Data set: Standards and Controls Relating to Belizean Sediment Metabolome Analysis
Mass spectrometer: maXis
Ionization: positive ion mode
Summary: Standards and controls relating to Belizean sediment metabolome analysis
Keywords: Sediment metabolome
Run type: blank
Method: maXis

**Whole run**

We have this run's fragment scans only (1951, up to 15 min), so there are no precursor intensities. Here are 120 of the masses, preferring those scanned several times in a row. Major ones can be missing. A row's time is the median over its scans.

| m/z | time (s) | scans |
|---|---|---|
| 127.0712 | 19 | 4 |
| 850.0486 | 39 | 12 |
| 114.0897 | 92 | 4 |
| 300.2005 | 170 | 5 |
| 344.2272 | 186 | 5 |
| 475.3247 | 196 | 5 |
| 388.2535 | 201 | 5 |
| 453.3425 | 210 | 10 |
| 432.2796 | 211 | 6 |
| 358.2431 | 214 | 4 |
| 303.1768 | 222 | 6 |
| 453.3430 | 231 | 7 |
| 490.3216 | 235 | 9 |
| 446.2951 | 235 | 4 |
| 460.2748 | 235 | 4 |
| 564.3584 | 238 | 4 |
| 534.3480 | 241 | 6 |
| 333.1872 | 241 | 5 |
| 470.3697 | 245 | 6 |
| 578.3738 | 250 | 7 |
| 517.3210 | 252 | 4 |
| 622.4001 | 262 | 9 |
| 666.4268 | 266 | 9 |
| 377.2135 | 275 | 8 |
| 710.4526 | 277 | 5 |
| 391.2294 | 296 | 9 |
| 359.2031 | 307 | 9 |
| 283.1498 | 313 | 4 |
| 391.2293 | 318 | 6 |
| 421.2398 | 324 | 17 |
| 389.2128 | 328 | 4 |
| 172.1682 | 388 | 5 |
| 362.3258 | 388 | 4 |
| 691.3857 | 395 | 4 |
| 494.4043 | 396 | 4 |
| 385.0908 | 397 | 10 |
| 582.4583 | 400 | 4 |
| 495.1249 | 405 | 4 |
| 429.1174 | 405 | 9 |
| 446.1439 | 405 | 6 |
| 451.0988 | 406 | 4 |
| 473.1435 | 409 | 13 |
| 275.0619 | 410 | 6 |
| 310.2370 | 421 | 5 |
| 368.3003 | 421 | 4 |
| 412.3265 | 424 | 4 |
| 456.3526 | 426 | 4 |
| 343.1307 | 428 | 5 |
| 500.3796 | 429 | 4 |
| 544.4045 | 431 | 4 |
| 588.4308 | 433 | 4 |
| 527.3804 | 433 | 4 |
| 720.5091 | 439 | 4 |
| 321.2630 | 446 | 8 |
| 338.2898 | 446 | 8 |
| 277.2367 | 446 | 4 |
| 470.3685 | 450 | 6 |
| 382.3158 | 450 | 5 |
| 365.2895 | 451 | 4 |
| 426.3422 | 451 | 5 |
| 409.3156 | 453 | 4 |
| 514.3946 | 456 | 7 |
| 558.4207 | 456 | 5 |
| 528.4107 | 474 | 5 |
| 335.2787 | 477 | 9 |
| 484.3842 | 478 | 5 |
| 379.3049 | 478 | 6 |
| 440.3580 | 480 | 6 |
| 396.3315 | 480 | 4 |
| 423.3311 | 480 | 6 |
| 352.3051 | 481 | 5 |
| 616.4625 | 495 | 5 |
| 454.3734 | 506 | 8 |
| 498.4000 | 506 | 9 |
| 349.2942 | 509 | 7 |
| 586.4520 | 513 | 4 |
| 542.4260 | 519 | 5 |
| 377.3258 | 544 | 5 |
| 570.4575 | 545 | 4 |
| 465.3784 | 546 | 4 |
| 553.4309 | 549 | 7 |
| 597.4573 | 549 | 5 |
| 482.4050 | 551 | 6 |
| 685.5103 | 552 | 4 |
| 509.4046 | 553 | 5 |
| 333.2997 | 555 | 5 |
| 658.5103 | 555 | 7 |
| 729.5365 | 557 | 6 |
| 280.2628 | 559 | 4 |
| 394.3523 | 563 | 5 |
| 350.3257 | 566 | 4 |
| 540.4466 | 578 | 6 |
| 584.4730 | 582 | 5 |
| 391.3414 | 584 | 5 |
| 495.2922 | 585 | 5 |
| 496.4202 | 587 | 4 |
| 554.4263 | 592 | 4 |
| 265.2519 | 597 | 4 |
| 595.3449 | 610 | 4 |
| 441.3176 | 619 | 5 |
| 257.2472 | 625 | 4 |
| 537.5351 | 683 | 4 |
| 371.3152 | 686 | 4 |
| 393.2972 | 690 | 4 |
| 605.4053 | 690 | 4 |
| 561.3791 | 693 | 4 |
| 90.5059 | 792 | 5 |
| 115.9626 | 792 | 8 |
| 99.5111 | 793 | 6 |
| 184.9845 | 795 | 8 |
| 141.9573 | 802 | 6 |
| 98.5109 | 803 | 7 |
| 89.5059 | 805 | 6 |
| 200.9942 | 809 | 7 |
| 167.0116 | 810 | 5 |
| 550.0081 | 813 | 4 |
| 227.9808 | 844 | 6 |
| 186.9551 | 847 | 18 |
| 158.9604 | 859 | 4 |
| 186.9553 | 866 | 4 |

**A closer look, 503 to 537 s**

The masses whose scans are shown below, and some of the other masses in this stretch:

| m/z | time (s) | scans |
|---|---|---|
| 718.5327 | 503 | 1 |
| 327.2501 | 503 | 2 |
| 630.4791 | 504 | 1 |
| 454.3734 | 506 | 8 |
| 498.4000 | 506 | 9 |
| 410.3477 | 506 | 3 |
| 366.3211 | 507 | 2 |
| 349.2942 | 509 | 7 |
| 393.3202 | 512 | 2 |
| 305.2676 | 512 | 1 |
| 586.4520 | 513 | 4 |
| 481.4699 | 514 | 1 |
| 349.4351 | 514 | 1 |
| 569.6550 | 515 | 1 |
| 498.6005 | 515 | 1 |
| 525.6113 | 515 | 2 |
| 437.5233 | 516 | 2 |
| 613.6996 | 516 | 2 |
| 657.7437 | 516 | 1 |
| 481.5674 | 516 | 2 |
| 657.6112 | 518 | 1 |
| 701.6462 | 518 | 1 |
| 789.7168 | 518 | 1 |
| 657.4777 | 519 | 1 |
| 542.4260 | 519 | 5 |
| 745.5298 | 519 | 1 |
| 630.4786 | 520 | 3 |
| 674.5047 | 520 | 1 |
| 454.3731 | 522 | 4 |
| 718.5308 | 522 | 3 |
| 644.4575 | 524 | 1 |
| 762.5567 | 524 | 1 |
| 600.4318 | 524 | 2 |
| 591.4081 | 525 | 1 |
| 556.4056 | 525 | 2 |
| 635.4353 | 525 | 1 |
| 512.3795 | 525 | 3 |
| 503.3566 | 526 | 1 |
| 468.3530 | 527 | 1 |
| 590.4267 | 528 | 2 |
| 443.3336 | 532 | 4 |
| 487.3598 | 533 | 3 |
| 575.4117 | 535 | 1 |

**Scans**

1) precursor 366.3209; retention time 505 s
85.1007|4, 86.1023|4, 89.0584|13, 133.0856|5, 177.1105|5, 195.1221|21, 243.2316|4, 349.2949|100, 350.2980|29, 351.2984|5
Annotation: Best ion formula, uncertain: C19H44NO5+. Another ion of the same compound would help confirm this.

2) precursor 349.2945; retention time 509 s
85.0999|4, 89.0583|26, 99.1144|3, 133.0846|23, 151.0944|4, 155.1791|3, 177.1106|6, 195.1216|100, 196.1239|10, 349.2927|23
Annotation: Likely formula C19H40O5 ([M+H]+, ion C19H41O5+). (p = 0.98).
Assigned peaks: 349.2927: C19H41O5+ (precursor); 195.1216: C8H19O5+; 85.0999: C6H13+
Ranked candidates for C19H40O5 [M+H]+: 0.07 2-[2-[2-(2-undecoxyethoxy)ethoxy]ethoxy]ethanol, CCCCCCCCCCCOCCOCCOCCOCCO; 0.06 2-[2-[2-(2-undecan-2-yloxyethoxy)ethoxy]ethoxy]ethanol, CCCCCCCCCC(C)OCCOCCOCCOCCO; 0.87 something else

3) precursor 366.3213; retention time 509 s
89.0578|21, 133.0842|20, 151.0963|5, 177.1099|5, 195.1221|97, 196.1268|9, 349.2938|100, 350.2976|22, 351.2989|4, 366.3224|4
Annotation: Comes out with scan 2, and together they fit one molecule, C19H40O5, as [M+H]+ there and [M+NH4]+ here. The ion is then C19H44NO5+.
Assigned peaks: 366.3224: C19H44NO5+ (precursor); 349.2938: C19H41O5+ loss of NH3; 195.1221: C8H19O5+; 151.0963: C6H15O4+

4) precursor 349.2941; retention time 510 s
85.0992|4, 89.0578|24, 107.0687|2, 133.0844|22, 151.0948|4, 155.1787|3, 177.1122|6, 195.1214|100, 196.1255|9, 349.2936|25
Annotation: Likely formula C19H40O5 ([M+H]+, ion C19H41O5+). (p = 0.98).
Assigned peaks: 349.2936: C19H41O5+ (precursor); 195.1214: C8H19O5+
Ranked candidates for C19H40O5 [M+H]+: 0.07 2-[2-[2-(2-undecoxyethoxy)ethoxy]ethoxy]ethanol, CCCCCCCCCCCOCCOCCOCCOCCO; 0.06 2-[2-[2-(2-undecan-2-yloxyethoxy)ethoxy]ethoxy]ethanol, CCCCCCCCCC(C)OCCOCCOCCOCCO; 0.87 something else

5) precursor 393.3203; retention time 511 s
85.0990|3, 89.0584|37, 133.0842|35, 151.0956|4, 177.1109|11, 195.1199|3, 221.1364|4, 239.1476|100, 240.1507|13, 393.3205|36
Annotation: Likely formula C21H44O6 ([M+H]+, ion C21H45O6+). (p = 0.99). Likely class: Organooxygen compounds.
Assigned peaks: 393.3205: C21H45O6+ (precursor); 239.1476: C10H23O6+
Ranked candidates for C21H44O6 [M+H]+: 0.18 2-[2-[2-[2-(2-undecoxyethoxy)ethoxy]ethoxy]ethoxy]ethanol, CCCCCCCCCCCOCCOCCOCCOCCOCCO; 0.12 CCCCCCCCCC(C)OCCOCCOCCOCCOCCO; 0.70 something else

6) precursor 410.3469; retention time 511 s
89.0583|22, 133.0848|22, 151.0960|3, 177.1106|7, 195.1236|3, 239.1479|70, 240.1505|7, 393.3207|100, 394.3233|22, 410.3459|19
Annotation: The ion is C21H48NO6+. Another ion of the same compound would help confirm this.

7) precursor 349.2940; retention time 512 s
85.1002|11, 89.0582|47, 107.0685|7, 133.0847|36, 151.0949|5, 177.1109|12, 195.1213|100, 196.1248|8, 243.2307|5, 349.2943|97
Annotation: Likely formula C19H40O5 ([M+H]+, ion C19H41O5+). (p = 0.97).
Assigned peaks: 349.2943: C19H41O5+ (precursor); 243.2307: C15H31O2+; 195.1213: C8H19O5+; 151.0949: C6H15O4+; 107.0685: C4H11O3+; 85.1002: C6H13+
Ranked candidates for C19H40O5 [M+H]+: 0.07 2-[2-[2-(2-undecoxyethoxy)ethoxy]ethoxy]ethanol, CCCCCCCCCCCOCCOCCOCCOCCO; 0.06 2-[2-[2-(2-undecan-2-yloxyethoxy)ethoxy]ethoxy]ethanol, CCCCCCCCCC(C)OCCOCCOCCOCCO; 0.87 something else

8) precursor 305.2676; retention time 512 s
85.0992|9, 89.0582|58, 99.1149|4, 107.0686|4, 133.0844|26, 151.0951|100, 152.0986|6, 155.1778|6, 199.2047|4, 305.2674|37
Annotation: Tentatively 2-[2-(2-undecoxyethoxy)ethoxy]ethanol, CCCCCCCCCCCOCCOCCOCCO or a related isomer (C17H36O4, [M+H]+). A better scan would help confirm this. (p = 0.62).
Assigned peaks: 305.2674: C17H37O4+ (precursor); 199.2047: C13H27O+; 155.1778: C11H23+; 151.0951: C6H15O4+

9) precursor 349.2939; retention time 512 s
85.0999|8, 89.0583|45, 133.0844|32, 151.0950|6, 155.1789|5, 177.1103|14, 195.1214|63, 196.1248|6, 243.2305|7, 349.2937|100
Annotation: Likely formula C19H40O5 ([M+H]+, ion C19H41O5+). (p = 0.96). Likely class: Organooxygen compounds.
Assigned peaks: 349.2937: C19H41O5+ (precursor); 243.2305: C15H31O2+; 195.1214: C8H19O5+; 155.1789: C11H23+; 151.0950: C6H15O4+; 85.0999: C6H13+

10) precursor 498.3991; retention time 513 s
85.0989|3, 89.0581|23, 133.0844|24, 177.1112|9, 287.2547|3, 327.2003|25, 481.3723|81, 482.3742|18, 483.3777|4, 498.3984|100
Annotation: The ion is C25H56NO8+.

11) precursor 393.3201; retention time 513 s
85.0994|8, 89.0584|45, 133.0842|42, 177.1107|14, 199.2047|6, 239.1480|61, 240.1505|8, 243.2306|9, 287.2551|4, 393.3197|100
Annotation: Likely formula C21H44O6 ([M+H]+, ion C21H45O6+). (p = 0.96).
Assigned peaks: 393.3197: C21H45O6+ (precursor); 287.2551: C17H35O3+; 243.2306: C15H31O2+; 239.1480: C10H23O6+; 199.2047: C13H27O+
Ranked candidates for C21H44O6 [M+H]+: 0.18 2-[2-[2-[2-(2-undecoxyethoxy)ethoxy]ethoxy]ethoxy]ethanol, CCCCCCCCCCCOCCOCCOCCOCCOCCO; 0.12 CCCCCCCCCC(C)OCCOCCOCCOCCOCCO; 0.70 something else

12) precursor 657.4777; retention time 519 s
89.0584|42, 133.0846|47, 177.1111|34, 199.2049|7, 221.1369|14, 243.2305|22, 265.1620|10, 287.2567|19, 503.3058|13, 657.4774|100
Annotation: Tentatively CCCCCCCCCCCOCCOCCOCCOCCOCCOCCOCCOCCOCCOCCOCCO or a related isomer (C33H68O12, [M+H]+). (p = 0.50).
Assigned peaks: 657.4774: C33H69O12+ (precursor); 287.2567: C17H35O3+; 265.1620: C12H25O6+; 243.2305: C15H31O2+; 221.1369: C10H21O5+; 199.2049: C13H27O+; 133.0846: C6H13O3+; 89.0584: C4H9O2+
Ranked candidates for C33H68O12 [M+H]+: 0.18 CCCCCCCCCCCOCCOCCOCCOCCOCCOCCOCCOCCOCCOCCOCCO; 0.82 something else

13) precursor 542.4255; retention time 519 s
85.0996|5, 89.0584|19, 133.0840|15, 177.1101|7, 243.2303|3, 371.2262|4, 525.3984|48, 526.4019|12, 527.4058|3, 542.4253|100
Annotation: Likely formula C27H56O9 ([M+NH4]+, ion C27H60NO9+). A better scan would help confirm this. (p = 0.89).
Assigned peaks: 525.3984: C27H57O9+ loss of NH3; 371.2262: C16H35O9+; 243.2303: C15H31O2+; 133.0840: C6H13O3+; 89.0584: C4H9O2+; 85.0996: C6H13+
Ranked candidates for C27H56O9 [M+NH4]+: 0.38 CCCCCCCCCCCOCCOCCOCCOCCOCCOCCOCCOCCO; 0.62 something else

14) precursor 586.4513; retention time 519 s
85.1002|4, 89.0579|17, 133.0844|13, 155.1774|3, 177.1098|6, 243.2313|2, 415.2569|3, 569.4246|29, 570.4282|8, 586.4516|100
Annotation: The ion is C29H64NO10+. A better scan would help confirm this.

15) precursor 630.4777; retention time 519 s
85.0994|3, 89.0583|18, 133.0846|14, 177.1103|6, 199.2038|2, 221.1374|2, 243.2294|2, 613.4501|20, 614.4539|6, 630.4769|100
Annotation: Likely formula C31H64O11 ([M+NH4]+, ion C31H68NO11+). (p = 0.93). Likely class: Organooxygen compounds.
Assigned peaks: 630.4769: C31H68NO11+ (precursor); 613.4501: C31H65O11+ loss of NH3; 243.2294: C15H31O2+; 221.1374: C10H21O5+; 199.2038: C13H27O+; 133.0846: C6H13O3+; 89.0583: C4H9O2+
Ranked candidates for C31H64O11 [M+NH4]+: 0.48 CCCCCCCCCCCOCCOCCOCCOCCOCCOCCOCCOCCOCCOCCO; 0.52 something else

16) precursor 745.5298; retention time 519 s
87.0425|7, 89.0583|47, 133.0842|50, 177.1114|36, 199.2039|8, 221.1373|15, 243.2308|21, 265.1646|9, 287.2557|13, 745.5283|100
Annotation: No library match. No formula scored well.

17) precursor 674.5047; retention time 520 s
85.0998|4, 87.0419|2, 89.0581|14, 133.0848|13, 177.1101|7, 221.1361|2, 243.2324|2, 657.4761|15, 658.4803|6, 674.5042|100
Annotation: Elutes with scan 12, and together they fit one molecule, C33H68O12, as [M+H]+ there and [M+NH4]+ here. Tentatively CCCCCCCCCCCOCCOCCOCCOCCOCCOCCOCCOCCOCCOCCOCCO or a related isomer (C33H68O12, [M+NH4]+). (p = 0.58).
Assigned peaks: 657.4761: C33H69O12+ loss of NH3; 221.1361: C10H21O5+; 133.0848: C6H13O3+; 89.0581: C4H9O2+; 85.0998: C6H13+

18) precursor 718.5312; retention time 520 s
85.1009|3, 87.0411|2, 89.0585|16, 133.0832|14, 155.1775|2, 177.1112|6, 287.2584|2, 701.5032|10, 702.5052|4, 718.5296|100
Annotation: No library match. No formula scored well. Mass differences fit NH3 to 701.5032. Fragments with one fitting formula: 89.0585 C4H9O2+, 85.1009 C6H13+. Possible markers: 89.0585 (polyethylene glycol unit).

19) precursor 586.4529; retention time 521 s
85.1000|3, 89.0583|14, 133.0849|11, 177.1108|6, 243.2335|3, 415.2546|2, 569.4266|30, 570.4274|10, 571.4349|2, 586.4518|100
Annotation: Likely formula C29H60O10 ([M+NH4]+, ion C29H64NO10+).

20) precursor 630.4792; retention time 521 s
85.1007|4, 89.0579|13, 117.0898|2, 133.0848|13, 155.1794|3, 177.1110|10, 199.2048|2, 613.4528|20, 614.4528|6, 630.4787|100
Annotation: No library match. No formula scored well. Fragments with one fitting formula: 133.0848 C6H13O3+, 85.1007 C6H13+. Possible markers: 133.0848 (polyethylene glycol unit).

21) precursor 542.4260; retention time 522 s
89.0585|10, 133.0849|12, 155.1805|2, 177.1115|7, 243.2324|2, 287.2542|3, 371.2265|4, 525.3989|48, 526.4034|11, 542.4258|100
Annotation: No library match. No formula scored well. Fragments with one fitting formula: 133.0849 C6H13O3+, 89.0585 C4H9O2+. Possible markers: 133.0849 (polyethylene glycol unit), 89.0585 (polyethylene glycol unit).

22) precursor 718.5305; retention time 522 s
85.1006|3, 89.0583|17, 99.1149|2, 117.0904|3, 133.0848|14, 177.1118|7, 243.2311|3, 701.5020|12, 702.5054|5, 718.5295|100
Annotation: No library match. No formula scored well. Mass differences fit NH3 to 701.5020. Fragments with one fitting formula: 133.0848 C6H13O3+, 117.0904 C6H13O2+, 85.1006 C6H13+. Possible markers: 133.0848 (polyethylene glycol unit).

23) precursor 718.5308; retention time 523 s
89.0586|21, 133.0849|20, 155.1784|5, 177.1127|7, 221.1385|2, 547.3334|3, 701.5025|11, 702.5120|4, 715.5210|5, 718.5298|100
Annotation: The ion is C35H76NO13+. (p = 0.97). Likely class: Organooxygen compounds.
Assigned peaks: 718.5298: C35H76NO13+ (precursor); 701.5025: C35H73O13+ loss of NH3; 221.1385: C13H19NO2+•; 155.1784: C11H23+; 133.0849: C6H13O3+; 89.0586: C4H9O2+

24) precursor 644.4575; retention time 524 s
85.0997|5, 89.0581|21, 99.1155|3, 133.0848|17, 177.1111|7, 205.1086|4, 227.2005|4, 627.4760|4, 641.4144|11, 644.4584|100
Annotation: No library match. No formula scored well. Fragments with one fitting formula: 133.0848 C6H13O3+, 99.1155 C7H15+. Possible markers: 133.0848 (polyethylene glycol unit).

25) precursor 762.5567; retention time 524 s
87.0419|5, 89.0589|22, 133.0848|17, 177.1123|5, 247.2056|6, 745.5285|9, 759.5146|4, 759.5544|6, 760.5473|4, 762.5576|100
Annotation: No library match. No formula scored well. Mass differences fit NH3 to 745.5285. Fragments with one fitting formula: 133.0848 C6H13O3+, 89.0589 C4H9O2+. Possible markers: 133.0848 (polyethylene glycol unit), 89.0589 (polyethylene glycol unit).

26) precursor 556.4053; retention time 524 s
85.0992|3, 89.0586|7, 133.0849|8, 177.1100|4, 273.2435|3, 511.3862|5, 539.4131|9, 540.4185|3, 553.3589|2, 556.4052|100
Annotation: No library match. No formula scored well. Fragments with one fitting formula: 133.0849 C6H13O3+, 89.0586 C4H9O2+. Possible markers: 133.0849 (polyethylene glycol unit), 89.0586 (polyethylene glycol unit).

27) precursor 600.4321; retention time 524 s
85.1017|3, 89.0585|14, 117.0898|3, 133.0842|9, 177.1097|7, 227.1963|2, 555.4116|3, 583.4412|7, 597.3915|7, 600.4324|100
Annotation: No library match. No formula scored well. Fragments with one fitting formula: 89.0585 C4H9O2+. Possible markers: 89.0585 (polyethylene glycol unit).

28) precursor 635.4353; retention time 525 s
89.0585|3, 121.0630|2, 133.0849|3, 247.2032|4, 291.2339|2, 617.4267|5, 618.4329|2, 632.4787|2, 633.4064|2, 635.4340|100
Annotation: Comes out with scan 15, and the two masses fit one molecule, C31H64O11, as [M+NH4]+ there and [M+Na]+ here. Going by this scan only: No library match. No formula scored well. Fragments with one fitting formula: 133.0849 C6H13O3+, 89.0585 C4H9O2+. Possible markers: 133.0849 (polyethylene glycol unit), 89.0585 (polyethylene glycol unit).

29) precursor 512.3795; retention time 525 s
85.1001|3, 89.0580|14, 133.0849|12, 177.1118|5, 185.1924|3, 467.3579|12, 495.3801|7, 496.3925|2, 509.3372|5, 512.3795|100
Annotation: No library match. No formula scored well. Fragments with one fitting formula: 133.0849 C6H13O3+, 85.1001 C6H13+. Possible markers: 133.0849 (polyethylene glycol unit).

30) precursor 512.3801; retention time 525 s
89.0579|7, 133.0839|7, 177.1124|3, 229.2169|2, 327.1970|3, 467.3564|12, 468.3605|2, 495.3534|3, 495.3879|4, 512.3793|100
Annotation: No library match. No formula scored well. Mass differences fit CH3NO to 467.3564.

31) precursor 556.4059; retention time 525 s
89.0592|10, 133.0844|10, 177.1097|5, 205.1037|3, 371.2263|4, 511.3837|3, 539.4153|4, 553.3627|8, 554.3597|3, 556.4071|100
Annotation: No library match. No formula scored well. Mass differences fit CH3NO to 511.3837. Fragments with one fitting formula: 89.0592 C4H9O2+. Possible markers: 89.0592 (polyethylene glycol unit).

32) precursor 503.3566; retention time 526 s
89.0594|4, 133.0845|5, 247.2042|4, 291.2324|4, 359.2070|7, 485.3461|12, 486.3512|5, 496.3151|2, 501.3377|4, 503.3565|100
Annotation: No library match. No formula scored well. Fragments with one fitting formula: 89.0594 C4H9O2+. Possible markers: 89.0594 (polyethylene glycol unit).

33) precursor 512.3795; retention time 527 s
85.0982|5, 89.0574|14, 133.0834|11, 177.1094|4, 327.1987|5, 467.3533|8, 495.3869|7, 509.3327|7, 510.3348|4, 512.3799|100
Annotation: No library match. No formula scored well.

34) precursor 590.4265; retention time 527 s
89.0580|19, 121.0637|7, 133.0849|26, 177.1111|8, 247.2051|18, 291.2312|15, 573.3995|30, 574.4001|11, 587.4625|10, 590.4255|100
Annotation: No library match. No formula scored well. Fragments with one fitting formula: 133.0849 C6H13O3+, 121.0637 C8H9O+. Possible markers: 133.0849 (polyethylene glycol unit).

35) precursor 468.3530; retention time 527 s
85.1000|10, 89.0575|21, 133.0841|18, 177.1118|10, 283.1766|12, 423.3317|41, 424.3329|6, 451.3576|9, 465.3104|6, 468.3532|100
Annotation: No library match. No formula scored well. Fragments with one fitting formula: 85.1000 C6H13+.

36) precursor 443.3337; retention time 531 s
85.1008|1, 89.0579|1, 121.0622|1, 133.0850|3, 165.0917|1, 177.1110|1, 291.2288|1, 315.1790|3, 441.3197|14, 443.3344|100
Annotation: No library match. No formula scored well. Fragments with one fitting formula: 133.0850 C6H13O3+, 85.1008 C6H13+. Possible markers: 133.0850 (polyethylene glycol unit).

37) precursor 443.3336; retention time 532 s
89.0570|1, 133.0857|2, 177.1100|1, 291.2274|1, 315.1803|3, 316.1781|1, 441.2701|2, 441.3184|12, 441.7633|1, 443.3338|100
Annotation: The ion is C23H48NaO6+. Another ion of the same compound would help confirm this.

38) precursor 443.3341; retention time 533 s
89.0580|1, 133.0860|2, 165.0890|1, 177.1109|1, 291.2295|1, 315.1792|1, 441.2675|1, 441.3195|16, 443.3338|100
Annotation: The ion is C23H48NaO6+. Another ion of the same compound would help confirm this.

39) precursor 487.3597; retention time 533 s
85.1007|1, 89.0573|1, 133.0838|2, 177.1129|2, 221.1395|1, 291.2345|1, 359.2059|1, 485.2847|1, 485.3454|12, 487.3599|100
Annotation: The ion is C25H52NaO7+. Another ion of the same compound would help confirm this.

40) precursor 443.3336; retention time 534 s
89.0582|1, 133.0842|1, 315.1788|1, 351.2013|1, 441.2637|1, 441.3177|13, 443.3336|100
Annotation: The ion is C23H48NaO6+. Another ion of the same compound would help confirm this.

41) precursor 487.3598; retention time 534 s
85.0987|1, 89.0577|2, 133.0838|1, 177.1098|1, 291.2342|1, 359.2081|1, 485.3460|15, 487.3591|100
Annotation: The ion is C25H52NaO7+. Another ion of the same compound would help confirm this.

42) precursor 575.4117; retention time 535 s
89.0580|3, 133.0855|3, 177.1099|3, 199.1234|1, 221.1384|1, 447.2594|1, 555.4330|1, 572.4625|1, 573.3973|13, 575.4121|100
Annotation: The ion is C29H60NaO9+. Another ion of the same compound would help confirm this.

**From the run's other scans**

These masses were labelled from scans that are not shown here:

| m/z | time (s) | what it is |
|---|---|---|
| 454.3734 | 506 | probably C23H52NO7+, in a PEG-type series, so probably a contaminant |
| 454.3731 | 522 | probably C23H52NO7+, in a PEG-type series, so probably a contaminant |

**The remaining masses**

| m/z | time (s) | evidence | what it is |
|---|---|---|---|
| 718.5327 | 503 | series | probably an ethoxylated polymer, in a series with steps of C2H4O |
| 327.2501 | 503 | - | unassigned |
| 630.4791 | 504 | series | probably an ethoxylated polymer, in a series with steps of C2H4O |
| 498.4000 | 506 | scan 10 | probably C25H56NO8+, in a PEG-type series, so probably a contaminant |
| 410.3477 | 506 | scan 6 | probably C21H48NO6+, in a PEG-type series, so probably a contaminant |
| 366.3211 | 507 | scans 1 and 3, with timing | probably [M+NH4]+ of the molecule that gives 349.2942 (C19H40O5) |
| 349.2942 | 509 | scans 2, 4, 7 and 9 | probably C19H40O5 [M+H]+ |
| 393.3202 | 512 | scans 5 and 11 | probably C21H44O6 [M+H]+ |
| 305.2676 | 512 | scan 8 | tentatively 2-[2-(2-undecoxyethoxy)ethoxy]ethanol or an isomer, C17H36O4 [M+H]+, usually a lab contaminant |
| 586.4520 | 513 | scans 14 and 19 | probably C29H60O10 [M+NH4]+, in a PEG-type series, so probably a contaminant |
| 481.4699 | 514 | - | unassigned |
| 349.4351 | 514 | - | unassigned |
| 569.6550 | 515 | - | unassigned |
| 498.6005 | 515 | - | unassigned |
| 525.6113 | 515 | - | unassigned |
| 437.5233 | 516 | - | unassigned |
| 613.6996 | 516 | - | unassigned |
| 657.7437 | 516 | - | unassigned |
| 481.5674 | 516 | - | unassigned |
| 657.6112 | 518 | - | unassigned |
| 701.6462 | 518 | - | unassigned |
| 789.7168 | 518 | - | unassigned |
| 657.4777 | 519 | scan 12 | tentatively CCCCCCCCCCCOCCOCCOCCOCCOCCOCCOCCOCCOCCOCCOCCO or an isomer, C33H68O12 [M+H]+, usually a lab contaminant |
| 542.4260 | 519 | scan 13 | probably C27H56O9 [M+NH4]+, in a PEG-type series, so probably a contaminant |
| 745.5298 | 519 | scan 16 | unassigned |
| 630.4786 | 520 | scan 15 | probably C31H64O11 [M+NH4]+, in a PEG-type series, so probably a contaminant |
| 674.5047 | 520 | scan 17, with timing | probably [M+NH4]+ of the molecule that gives 657.4777 (C33H68O12), usually a lab contaminant |
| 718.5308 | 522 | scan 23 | C35H76NO13+, in a PEG-type series, so probably a contaminant |
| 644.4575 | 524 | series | probably an ethoxylated polymer, in a series with steps of C2H4O |
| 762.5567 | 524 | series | probably an ethoxylated polymer, in a series with steps of C2H4O |
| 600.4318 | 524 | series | probably an ethoxylated polymer, in a series with steps of C2H4O |
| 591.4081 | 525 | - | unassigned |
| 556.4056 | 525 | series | probably an ethoxylated polymer, in a series with steps of C2H4O |
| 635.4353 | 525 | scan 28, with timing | probably [M+Na]+ of the molecule that gives 630.4786 (C31H64O11), in a PEG-type series, so probably a contaminant |
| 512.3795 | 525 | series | probably an ethoxylated polymer, in a series with steps of C2H4O |
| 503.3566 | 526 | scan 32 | unassigned |
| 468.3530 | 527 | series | probably an ethoxylated polymer, in a series with steps of C2H4O |
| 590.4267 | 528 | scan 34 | unassigned |
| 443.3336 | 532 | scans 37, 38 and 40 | probably C23H48NaO6+ |
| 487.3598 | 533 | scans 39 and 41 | probably C25H52NaO7+ |
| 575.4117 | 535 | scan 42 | probably C29H60NaO9+ |

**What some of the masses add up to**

- At 509 s, 2 masses probably come from one molecule, C19H40O5: 349.2942 [M+H]+ and 366.3211 [M+NH4]+.
- At 519 s, 2 masses probably come from one molecule, tentatively CCCCCCCCCCCOCCOCCOCCOCCOCCOCCOCCOCCOCCOCCOCCO or an isomer (C33H68O12), usually a lab contaminant: 657.4777 [M+H]+ and 674.5047 [M+NH4]+.
- At 520 s, 2 masses probably come from one molecule, C31H64O11, in a PEG-type series, so probably a contaminant: 630.4786 [M+NH4]+ and 635.4353 [M+Na]+.